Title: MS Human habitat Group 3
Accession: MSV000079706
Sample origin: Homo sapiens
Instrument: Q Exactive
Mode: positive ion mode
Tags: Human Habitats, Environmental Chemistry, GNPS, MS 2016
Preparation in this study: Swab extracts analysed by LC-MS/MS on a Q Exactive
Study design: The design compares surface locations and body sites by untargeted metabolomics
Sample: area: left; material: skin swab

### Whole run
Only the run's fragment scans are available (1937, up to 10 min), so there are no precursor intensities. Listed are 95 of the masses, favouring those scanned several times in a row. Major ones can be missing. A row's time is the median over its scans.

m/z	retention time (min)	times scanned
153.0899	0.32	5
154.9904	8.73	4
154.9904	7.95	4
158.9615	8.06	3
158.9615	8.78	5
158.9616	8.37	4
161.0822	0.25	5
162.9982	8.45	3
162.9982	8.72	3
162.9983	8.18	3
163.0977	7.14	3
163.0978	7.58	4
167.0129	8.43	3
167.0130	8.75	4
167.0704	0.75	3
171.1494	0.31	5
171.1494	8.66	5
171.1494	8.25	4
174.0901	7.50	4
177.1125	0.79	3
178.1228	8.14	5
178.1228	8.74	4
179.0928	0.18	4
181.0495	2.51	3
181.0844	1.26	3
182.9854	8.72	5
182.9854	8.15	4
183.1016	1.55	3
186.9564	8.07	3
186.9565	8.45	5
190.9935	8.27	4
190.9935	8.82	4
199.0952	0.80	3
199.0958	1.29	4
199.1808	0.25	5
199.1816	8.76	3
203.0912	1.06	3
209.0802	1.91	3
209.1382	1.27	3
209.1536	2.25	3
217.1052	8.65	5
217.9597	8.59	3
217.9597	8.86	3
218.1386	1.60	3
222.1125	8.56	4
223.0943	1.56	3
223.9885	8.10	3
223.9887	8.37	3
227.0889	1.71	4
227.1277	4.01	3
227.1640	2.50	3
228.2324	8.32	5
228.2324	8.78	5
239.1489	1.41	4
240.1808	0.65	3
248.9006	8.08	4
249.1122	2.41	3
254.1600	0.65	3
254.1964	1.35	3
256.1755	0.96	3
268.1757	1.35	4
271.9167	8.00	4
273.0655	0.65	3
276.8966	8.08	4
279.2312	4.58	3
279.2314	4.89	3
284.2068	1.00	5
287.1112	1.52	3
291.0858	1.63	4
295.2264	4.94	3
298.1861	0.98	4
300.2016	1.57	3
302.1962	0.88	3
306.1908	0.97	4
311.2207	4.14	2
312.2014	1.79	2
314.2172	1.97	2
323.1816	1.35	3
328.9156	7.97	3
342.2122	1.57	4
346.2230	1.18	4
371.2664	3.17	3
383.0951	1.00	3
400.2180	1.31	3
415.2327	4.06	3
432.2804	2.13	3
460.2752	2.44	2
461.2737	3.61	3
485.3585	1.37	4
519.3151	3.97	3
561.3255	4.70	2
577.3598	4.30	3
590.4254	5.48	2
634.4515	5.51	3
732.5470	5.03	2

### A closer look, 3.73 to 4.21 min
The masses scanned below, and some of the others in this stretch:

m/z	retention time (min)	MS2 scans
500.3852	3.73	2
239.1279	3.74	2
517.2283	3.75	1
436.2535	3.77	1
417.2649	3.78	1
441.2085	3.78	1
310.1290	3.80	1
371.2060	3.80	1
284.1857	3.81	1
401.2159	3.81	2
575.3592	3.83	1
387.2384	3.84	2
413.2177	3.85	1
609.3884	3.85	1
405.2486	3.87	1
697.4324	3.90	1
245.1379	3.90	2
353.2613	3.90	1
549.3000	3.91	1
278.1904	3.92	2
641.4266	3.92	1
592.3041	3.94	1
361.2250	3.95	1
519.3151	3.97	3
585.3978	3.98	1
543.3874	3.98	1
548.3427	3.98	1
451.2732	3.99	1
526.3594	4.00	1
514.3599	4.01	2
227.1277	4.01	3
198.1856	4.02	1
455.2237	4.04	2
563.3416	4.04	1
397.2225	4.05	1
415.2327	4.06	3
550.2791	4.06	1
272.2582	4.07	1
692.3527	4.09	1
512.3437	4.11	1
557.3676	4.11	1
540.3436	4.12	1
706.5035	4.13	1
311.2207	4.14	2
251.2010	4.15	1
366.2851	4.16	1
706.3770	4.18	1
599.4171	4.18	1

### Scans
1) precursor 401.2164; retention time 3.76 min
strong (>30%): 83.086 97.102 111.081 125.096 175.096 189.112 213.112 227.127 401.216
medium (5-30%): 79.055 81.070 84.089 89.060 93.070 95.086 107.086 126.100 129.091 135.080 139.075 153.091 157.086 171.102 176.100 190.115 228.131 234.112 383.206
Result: Best ion formula, uncertain: C20H33O8+. (p = 0.70).
Peak formulas, by exact mass:
  79.055: C6H7+
  81.070: C6H9+
  83.086: C6H11+
  89.060: C4H9O2+
  93.070: C7H9+
  95.086: C7H11+
  97.102: C7H13+
  107.086: C8H11+
  111.081: C7H11O+
  125.096: C8H13O+
  129.091: C7H13O2+
  135.080: C9H11O+
  139.075: C8H11O2+
  153.091: C9H13O2+
  157.086: C8H13O3+
  171.102: C9H15O3+
  175.096: C8H15O4+
  189.112: C9H17O4+
  213.112: C11H17O4+
  227.127: C12H19O4+
  383.206: C20H31O7+ loss of H2O
  401.216: C20H33O8+ precursor

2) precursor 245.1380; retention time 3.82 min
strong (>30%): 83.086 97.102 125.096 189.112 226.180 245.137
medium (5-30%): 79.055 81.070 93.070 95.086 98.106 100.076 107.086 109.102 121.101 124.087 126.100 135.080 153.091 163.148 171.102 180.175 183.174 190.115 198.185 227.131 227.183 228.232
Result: Best ion formula, uncertain: C12H21O5+. (p = 0.67).
Peak formulas, by exact mass:
  79.055: C6H7+
  81.070: C6H9+
  83.086: C6H11+
  93.070: C7H9+
  95.086: C7H11+
  97.102: C7H13+
  107.086: C8H11+
  109.102: C8H13+
  121.101: C9H13+
  125.096: C8H13O+
  135.080: C9H11O+
  153.091: C9H13O2+ loss of C3H8O3
  171.102: C9H15O3+ loss of C3H6O2
  189.112: C9H17O4+ loss of C3H4O
  245.137: C12H21O5+ precursor

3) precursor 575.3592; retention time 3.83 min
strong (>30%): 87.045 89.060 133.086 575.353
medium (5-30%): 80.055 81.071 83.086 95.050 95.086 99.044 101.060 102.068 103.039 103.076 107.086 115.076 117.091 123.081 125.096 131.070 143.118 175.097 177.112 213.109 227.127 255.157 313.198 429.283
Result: Small ions: 143.118 C7H15N2O+, 131.070 C6H11O3+, 125.096 C8H13O+, 123.081 C8H11O+, 117.091 C6H13O2+, 115.076 C6H11O2+, 107.086 C8H11+, 103.076 C5H11O2+, 103.039 C4H7O3+, 101.060 C5H9O2+, 99.044 C5H7O2+, 95.086 C7H11+, 95.050 C6H7O+, 89.060 C4H9O2+, 87.045 C4H7O2+, 83.086 C6H11+, 81.071 C6H9+. Commonly read as 89.060 (polyethylene glycol unit), though other structures fit.

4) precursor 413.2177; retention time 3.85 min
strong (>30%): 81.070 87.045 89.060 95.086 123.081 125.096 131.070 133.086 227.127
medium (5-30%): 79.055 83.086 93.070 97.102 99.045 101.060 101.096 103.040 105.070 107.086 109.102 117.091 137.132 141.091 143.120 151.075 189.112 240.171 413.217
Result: Best ion formula, uncertain: C21H33O8+. This ion alone may not settle the call. (p = 0.51).
Peak formulas, by exact mass:
  79.055: C6H7+
  81.070: C6H9+
  83.086: C6H11+
  87.045: C4H7O2+
  89.060: C4H9O2+
  93.070: C7H9+
  95.086: C7H11+
  97.102: C7H13+
  99.045: C5H7O2+
  101.060: C5H9O2+
  101.096: C6H13O+
  103.040: C4H7O3+
  105.070: C8H9+
  107.086: C8H11+
  109.102: C8H13+
  117.091: C6H13O2+
  123.081: C8H11O+
  125.096: C8H13O+
  131.070: C6H11O3+
  137.132: C10H17+
  141.091: C8H13O2+
  151.075: C9H11O2+
  189.112: C9H17O4+
  227.127: C12H19O4+
  413.217: C21H33O8+ precursor

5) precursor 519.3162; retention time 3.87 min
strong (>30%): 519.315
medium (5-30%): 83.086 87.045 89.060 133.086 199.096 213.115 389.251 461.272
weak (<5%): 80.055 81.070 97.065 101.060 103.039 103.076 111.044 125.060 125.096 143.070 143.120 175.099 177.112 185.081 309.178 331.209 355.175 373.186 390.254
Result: Best ion formula, uncertain: C24H48NaO10+. This scan alone may not settle the call. (p = 0.71).
Peak formulas, by exact mass:
  81.070: C6H9+
  83.086: C6H11+
  87.045: C4H7O2+
  89.060: C4H9O2+
  97.065: C6H9O+
  101.060: C5H9O2+
  103.039: C4H7O3+
  103.076: C5H11O2+
  111.044: C6H7O2+
  125.060: C7H9O2+
  125.096: C8H13O+
  143.070: C7H11O3+
  185.081: C9H13O4+
  199.096: C10H15O4+
  331.209: C15H32NaO6+
  389.251: C18H38NaO7+
  461.272: C21H42NaO9+ loss of C3H6O
  519.315: C24H48NaO10+ precursor
Candidates for C24H48O10 [M+Na]+, with the chance of each:
  CC(O)COC(C)COC(C)COC(C)COC(C)COC(C)COC(C)COCCC(=O)O 0.14
  none of these 0.86

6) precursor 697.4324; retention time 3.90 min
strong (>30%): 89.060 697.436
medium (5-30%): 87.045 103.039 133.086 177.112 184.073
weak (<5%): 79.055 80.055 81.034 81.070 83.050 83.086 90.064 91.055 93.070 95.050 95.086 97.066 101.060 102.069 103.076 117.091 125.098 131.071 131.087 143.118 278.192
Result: Best ion formula, uncertain: C32H66NaO14+. This ion alone may not settle the call. (p = 0.51).
Peak formulas, by exact mass:
  79.055: C6H7+
  81.034: C5H5O+
  81.070: C6H9+
  83.050: C5H7O+
  83.086: C6H11+
  87.045: C4H7O2+
  89.060: C4H9O2+
  93.070: C7H9+
  95.050: C6H7O+
  95.086: C7H11+
  101.060: C5H9O2+
  103.039: C4H7O3+
  103.076: C5H11O2+
  117.091: C6H13O2+
  131.071: C6H11O3+
  697.436: C32H66NaO14+ precursor

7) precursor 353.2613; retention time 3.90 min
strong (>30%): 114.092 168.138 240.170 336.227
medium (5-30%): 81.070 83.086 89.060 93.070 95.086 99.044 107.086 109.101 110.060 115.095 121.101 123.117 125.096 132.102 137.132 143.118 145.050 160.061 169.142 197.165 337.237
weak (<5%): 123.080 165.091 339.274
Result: Small ions: 143.118 C7H15N2O+, 137.132 C10H17+, 132.102 C6H14NO2+, 125.096 C8H13O+, 123.117 C9H15+, 121.101 C9H13+, 114.092 C6H12NO+, 110.060 C6H8NO+, 109.101 C8H13+, 107.086 C8H11+, 99.044 C5H7O2+, 95.086 C7H11+, 93.070 C7H9+, 89.060 C4H9O2+, 83.086 C6H11+, 81.070 C6H9+.

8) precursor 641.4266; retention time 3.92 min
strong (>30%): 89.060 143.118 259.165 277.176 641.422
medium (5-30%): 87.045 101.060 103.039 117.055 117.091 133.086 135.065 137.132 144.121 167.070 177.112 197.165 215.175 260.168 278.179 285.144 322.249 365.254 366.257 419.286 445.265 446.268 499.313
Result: Small ions: 143.118 C7H15N2O+, 137.132 C10H17+, 117.091 C6H13O2+, 117.055 C5H9O3+, 103.039 C4H7O3+, 101.060 C5H9O2+, 89.060 C4H9O2+, 87.045 C4H7O2+. Commonly read as 89.060 (polyethylene glycol unit), though other structures fit.

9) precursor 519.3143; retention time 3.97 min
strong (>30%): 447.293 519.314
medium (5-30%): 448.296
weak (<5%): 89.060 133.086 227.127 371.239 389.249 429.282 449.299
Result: Ion C24H48NaO10+, likely [M+Na]+ of C24H48O10; structure open. (p = 0.83).
Peak formulas, by exact mass:
  429.282: C21H42NaO7+ loss of C3H6O3
  447.293: C21H44NaO8+ loss of C3H4O2
  519.314: C24H48NaO10+ precursor
Candidates for C24H48O10 [M+Na]+, with the chance of each:
  CC(O)COC(C)COC(C)COC(C)COC(C)COC(C)COC(C)COCCC(=O)O 0.22
  CC(O)COC(C)COC(C)COC(C)COC(C)COC(C)COC(C)COC(C)C(=O)O (in silico) 0.04
  CCCCCCCOCCOCCOCCOCCOCCOCCOCCOCCC(=O)O 0.03
  CC(CO)OCC(C)OCC(C)OCC(C)OCC(C)OCC(C)OCC(C)OCCC(=O)O (in silico) 0.03
  none of these 0.68

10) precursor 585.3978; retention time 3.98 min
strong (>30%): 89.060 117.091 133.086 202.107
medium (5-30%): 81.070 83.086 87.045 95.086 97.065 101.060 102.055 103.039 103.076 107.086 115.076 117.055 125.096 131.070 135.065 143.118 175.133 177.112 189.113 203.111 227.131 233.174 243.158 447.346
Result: Best ion formula, uncertain: C30H58NaO9+. The call may need more than this one scan. (p = 0.63).
Peak formulas, by exact mass:
  81.070: C6H9+
  83.086: C6H11+
  87.045: C4H7O2+
  89.060: C4H9O2+
  95.086: C7H11+
  97.065: C6H9O+
  101.060: C5H9O2+
  103.039: C4H7O3+
  103.076: C5H11O2+
  107.086: C8H11+
  115.076: C6H11O2+
  117.055: C5H9O3+
  117.091: C6H13O2+
  125.096: C8H13O+
  131.070: C6H11O3+
  135.065: C5H11O4+
  175.133: C9H19O3+
  189.113: C9H17O4+
  233.174: C12H25O4+
Candidates for C30H58O9 [M+Na]+, with the chance of each:
  CCCCCCCCCCCCCCCCCC(=O)OCCOCCOCCOCCOCCOCC(=O)O 0.35
  none of these 0.65

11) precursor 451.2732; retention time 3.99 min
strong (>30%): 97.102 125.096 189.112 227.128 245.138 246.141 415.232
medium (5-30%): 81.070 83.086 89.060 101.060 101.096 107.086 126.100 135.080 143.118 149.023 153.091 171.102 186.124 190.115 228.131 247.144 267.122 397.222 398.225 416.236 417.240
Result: Best ion formula, uncertain: C21H40NO9+.

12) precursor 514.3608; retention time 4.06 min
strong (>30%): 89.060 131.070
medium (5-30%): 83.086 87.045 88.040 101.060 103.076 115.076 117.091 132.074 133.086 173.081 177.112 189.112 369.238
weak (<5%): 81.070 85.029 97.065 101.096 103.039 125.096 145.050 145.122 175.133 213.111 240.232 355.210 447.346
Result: Appears at about the same time as scan 9, and the two masses fit one molecule, C24H48O10, as [M+Na]+ there and [M+NH4]+ here. So this ion is probably C24H52NO10+.
Peak formulas, by exact mass:
  83.086: C6H11+
  85.029: C4H5O2+
  87.045: C4H7O2+
  89.060: C4H9O2+
  101.060: C5H9O2+
  101.096: C6H13O+
  103.076: C5H11O2+
  115.076: C6H11O2+
  117.091: C6H13O2+
  131.070: C6H11O3+
  145.050: C6H9O4+
  173.081: C8H13O4+
  175.133: C9H19O3+
  189.112: C9H17O4+
  240.232: C15H30NO+

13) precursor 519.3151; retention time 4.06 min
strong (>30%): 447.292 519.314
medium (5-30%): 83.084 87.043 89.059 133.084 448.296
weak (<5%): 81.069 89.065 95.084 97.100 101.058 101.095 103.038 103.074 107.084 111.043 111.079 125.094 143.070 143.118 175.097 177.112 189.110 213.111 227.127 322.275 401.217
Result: Ion C24H48NaO10+, likely [M+Na]+ of C24H48O10; structure open. This scan alone may not settle the call. (p = 0.71).
Peak formulas, by exact mass:
  111.043: C4H8NaO2+
  111.079: C5H12NaO+
  125.094: C6H14NaO+
  143.070: C7H11O3+
  175.097: C8H15O4+
  213.111: C9H18NaO4+
  227.127: C10H20NaO4+
  401.217: C18H34NaO8+
  447.292: C21H44NaO8+ loss of C3H4O2
  519.314: C24H48NaO10+ precursor
Candidates for C24H48O10 [M+Na]+, with the chance of each:
  CC(O)COC(C)COC(C)COC(C)COC(C)COC(C)COC(C)COCCC(=O)O 0.16
  CC(O)COC(C)COC(C)COC(C)COC(C)COC(C)COC(C)COC(C)C(=O)O (in silico) 0.03
  none of these 0.81

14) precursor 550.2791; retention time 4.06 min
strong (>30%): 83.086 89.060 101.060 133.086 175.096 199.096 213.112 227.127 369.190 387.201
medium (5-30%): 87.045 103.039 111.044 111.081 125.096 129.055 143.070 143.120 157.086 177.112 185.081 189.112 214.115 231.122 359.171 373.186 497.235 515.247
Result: Candidate ion formulas, none certain: C25H45NO10P+ 0.09. Small ions: 157.086 C8H13O3+, 143.070 C7H11O3+, 129.055 C6H9O3+, 125.096 C8H13O+, 111.081 C7H11O+, 111.044 C6H7O2+, 103.039 C4H7O3+, 101.060 C5H9O2+, 89.060 C4H9O2+, 87.045 C4H7O2+, 83.086 C6H11+. Commonly read as 89.060 (polyethylene glycol unit), though other structures fit.

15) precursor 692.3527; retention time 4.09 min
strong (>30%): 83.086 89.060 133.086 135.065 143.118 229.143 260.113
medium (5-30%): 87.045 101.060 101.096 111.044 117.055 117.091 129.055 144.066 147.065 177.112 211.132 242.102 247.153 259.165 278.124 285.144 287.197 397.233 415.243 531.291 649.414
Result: Small ions: 144.066 C6H10NO3+, 143.118 C7H15N2O+, 129.055 C6H9O3+, 117.091 C6H13O2+, 117.055 C5H9O3+, 111.044 C6H7O2+, 101.096 C6H13O+, 101.060 C5H9O2+, 89.060 C4H9O2+, 87.045 C4H7O2+, 83.086 C6H11+. Commonly read as 89.060 (polyethylene glycol unit), though other structures fit.

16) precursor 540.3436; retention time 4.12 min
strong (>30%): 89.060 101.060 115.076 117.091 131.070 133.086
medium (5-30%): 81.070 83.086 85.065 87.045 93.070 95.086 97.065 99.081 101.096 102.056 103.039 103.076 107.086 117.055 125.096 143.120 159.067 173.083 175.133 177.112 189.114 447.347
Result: Small ions: 159.067 C8H7N4+, 131.070 C6H11O3+, 125.096 C8H13O+, 117.091 C6H13O2+, 117.055 C5H9O3+, 115.076 C6H11O2+, 107.086 C8H11+, 103.076 C5H11O2+, 103.039 C4H7O3+, 102.056 C4H8NO2+, 101.096 C6H13O+, 101.060 C5H9O2+, 99.081 C6H11O+, 97.065 C6H9O+, 95.086 C7H11+, 93.070 C7H9+, 89.060 C4H9O2+, 87.045 C4H7O2+, 85.065 C5H9O+, 83.086 C6H11+, 81.070 C6H9+. Commonly read as 89.060 (polyethylene glycol unit), though other structures fit.

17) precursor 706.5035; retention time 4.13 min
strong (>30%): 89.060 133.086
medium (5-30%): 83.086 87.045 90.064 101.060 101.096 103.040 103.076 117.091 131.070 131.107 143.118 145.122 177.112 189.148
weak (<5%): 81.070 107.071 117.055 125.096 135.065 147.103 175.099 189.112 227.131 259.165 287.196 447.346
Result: Small ions: 145.122 C8H17O2+, 143.118 C7H15N2O+, 131.107 C7H15O2+, 131.070 C6H11O3+, 117.091 C6H13O2+, 103.076 C5H11O2+, 103.040 C4H7O3+, 101.096 C6H13O+, 101.060 C5H9O2+, 89.060 C4H9O2+, 87.045 C4H7O2+, 83.086 C6H11+. Commonly read as 89.060 (polyethylene glycol unit), though other structures fit.

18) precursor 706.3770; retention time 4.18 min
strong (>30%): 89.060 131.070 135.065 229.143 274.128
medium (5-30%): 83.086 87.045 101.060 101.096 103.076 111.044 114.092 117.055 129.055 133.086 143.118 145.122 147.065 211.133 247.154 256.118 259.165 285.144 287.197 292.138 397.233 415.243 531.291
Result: Small ions: 145.122 C8H17O2+, 143.118 C7H15N2O+, 131.070 C6H11O3+, 129.055 C6H9O3+, 117.055 C5H9O3+, 114.092 C6H12NO+, 111.044 C6H7O2+, 103.076 C5H11O2+, 101.096 C6H13O+, 101.060 C5H9O2+, 89.060 C4H9O2+, 87.045 C4H7O2+, 83.086 C6H11+. Commonly read as 89.060 (polyethylene glycol unit), though other structures fit.

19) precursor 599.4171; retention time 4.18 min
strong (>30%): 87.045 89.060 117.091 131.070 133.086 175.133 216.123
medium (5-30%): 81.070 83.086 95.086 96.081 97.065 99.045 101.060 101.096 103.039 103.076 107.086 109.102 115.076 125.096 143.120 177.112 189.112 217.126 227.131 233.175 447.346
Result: Small ions: 131.070 C6H11O3+, 125.096 C8H13O+, 117.091 C6H13O2+, 115.076 C6H11O2+, 109.102 C8H13+, 107.086 C8H11+, 103.076 C5H11O2+, 103.039 C4H7O3+, 101.096 C6H13O+, 101.060 C5H9O2+, 99.045 C5H7O2+, 97.065 C6H9O+, 96.081 C6H10N+, 95.086 C7H11+, 89.060 C4H9O2+, 87.045 C4H7O2+, 83.086 C6H11+, 81.070 C6H9+. Commonly read as 89.060 (polyethylene glycol unit), though other structures fit.

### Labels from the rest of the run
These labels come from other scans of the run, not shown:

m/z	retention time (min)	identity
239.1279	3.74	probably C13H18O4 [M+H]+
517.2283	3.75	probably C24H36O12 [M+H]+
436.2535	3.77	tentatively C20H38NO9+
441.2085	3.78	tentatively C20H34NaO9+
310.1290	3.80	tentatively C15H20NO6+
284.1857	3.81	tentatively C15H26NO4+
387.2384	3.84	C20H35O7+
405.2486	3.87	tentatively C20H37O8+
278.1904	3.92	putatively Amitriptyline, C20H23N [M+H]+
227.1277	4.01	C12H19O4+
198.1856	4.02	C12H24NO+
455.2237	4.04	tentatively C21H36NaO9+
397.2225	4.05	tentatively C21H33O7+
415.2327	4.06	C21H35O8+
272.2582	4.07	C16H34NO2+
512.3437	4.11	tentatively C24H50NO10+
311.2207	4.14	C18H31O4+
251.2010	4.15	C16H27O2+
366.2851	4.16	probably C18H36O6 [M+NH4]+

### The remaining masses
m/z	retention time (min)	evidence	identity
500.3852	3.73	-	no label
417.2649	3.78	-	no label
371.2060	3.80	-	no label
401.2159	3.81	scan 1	tentatively C20H33O8+
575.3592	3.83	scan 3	no label
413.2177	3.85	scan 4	tentatively C21H33O8+
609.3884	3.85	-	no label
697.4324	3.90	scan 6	tentatively C32H66NaO14+
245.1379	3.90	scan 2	tentatively C12H21O5+
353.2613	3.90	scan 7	no label
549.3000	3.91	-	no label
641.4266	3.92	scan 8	no label
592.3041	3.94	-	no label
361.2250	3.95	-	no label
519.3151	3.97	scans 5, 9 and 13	probably C24H48O10 [M+Na]+
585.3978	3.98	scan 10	tentatively C30H58NaO9+
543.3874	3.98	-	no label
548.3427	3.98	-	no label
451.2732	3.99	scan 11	perhaps an isotope peak of C21H40NO9+
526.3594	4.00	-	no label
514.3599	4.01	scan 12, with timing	probably [M+NH4]+ of the molecule that gives 519.3151 (C24H48O10)
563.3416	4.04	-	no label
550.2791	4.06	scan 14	no label
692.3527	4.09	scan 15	no label
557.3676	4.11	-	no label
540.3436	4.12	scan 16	no label
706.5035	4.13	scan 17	no label
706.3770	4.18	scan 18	no label
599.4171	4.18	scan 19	no label

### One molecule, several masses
- At 3.97 min, 2 masses probably come from one molecule, C24H48O10: 519.3151 [M+Na]+ and 514.3599 [M+NH4]+.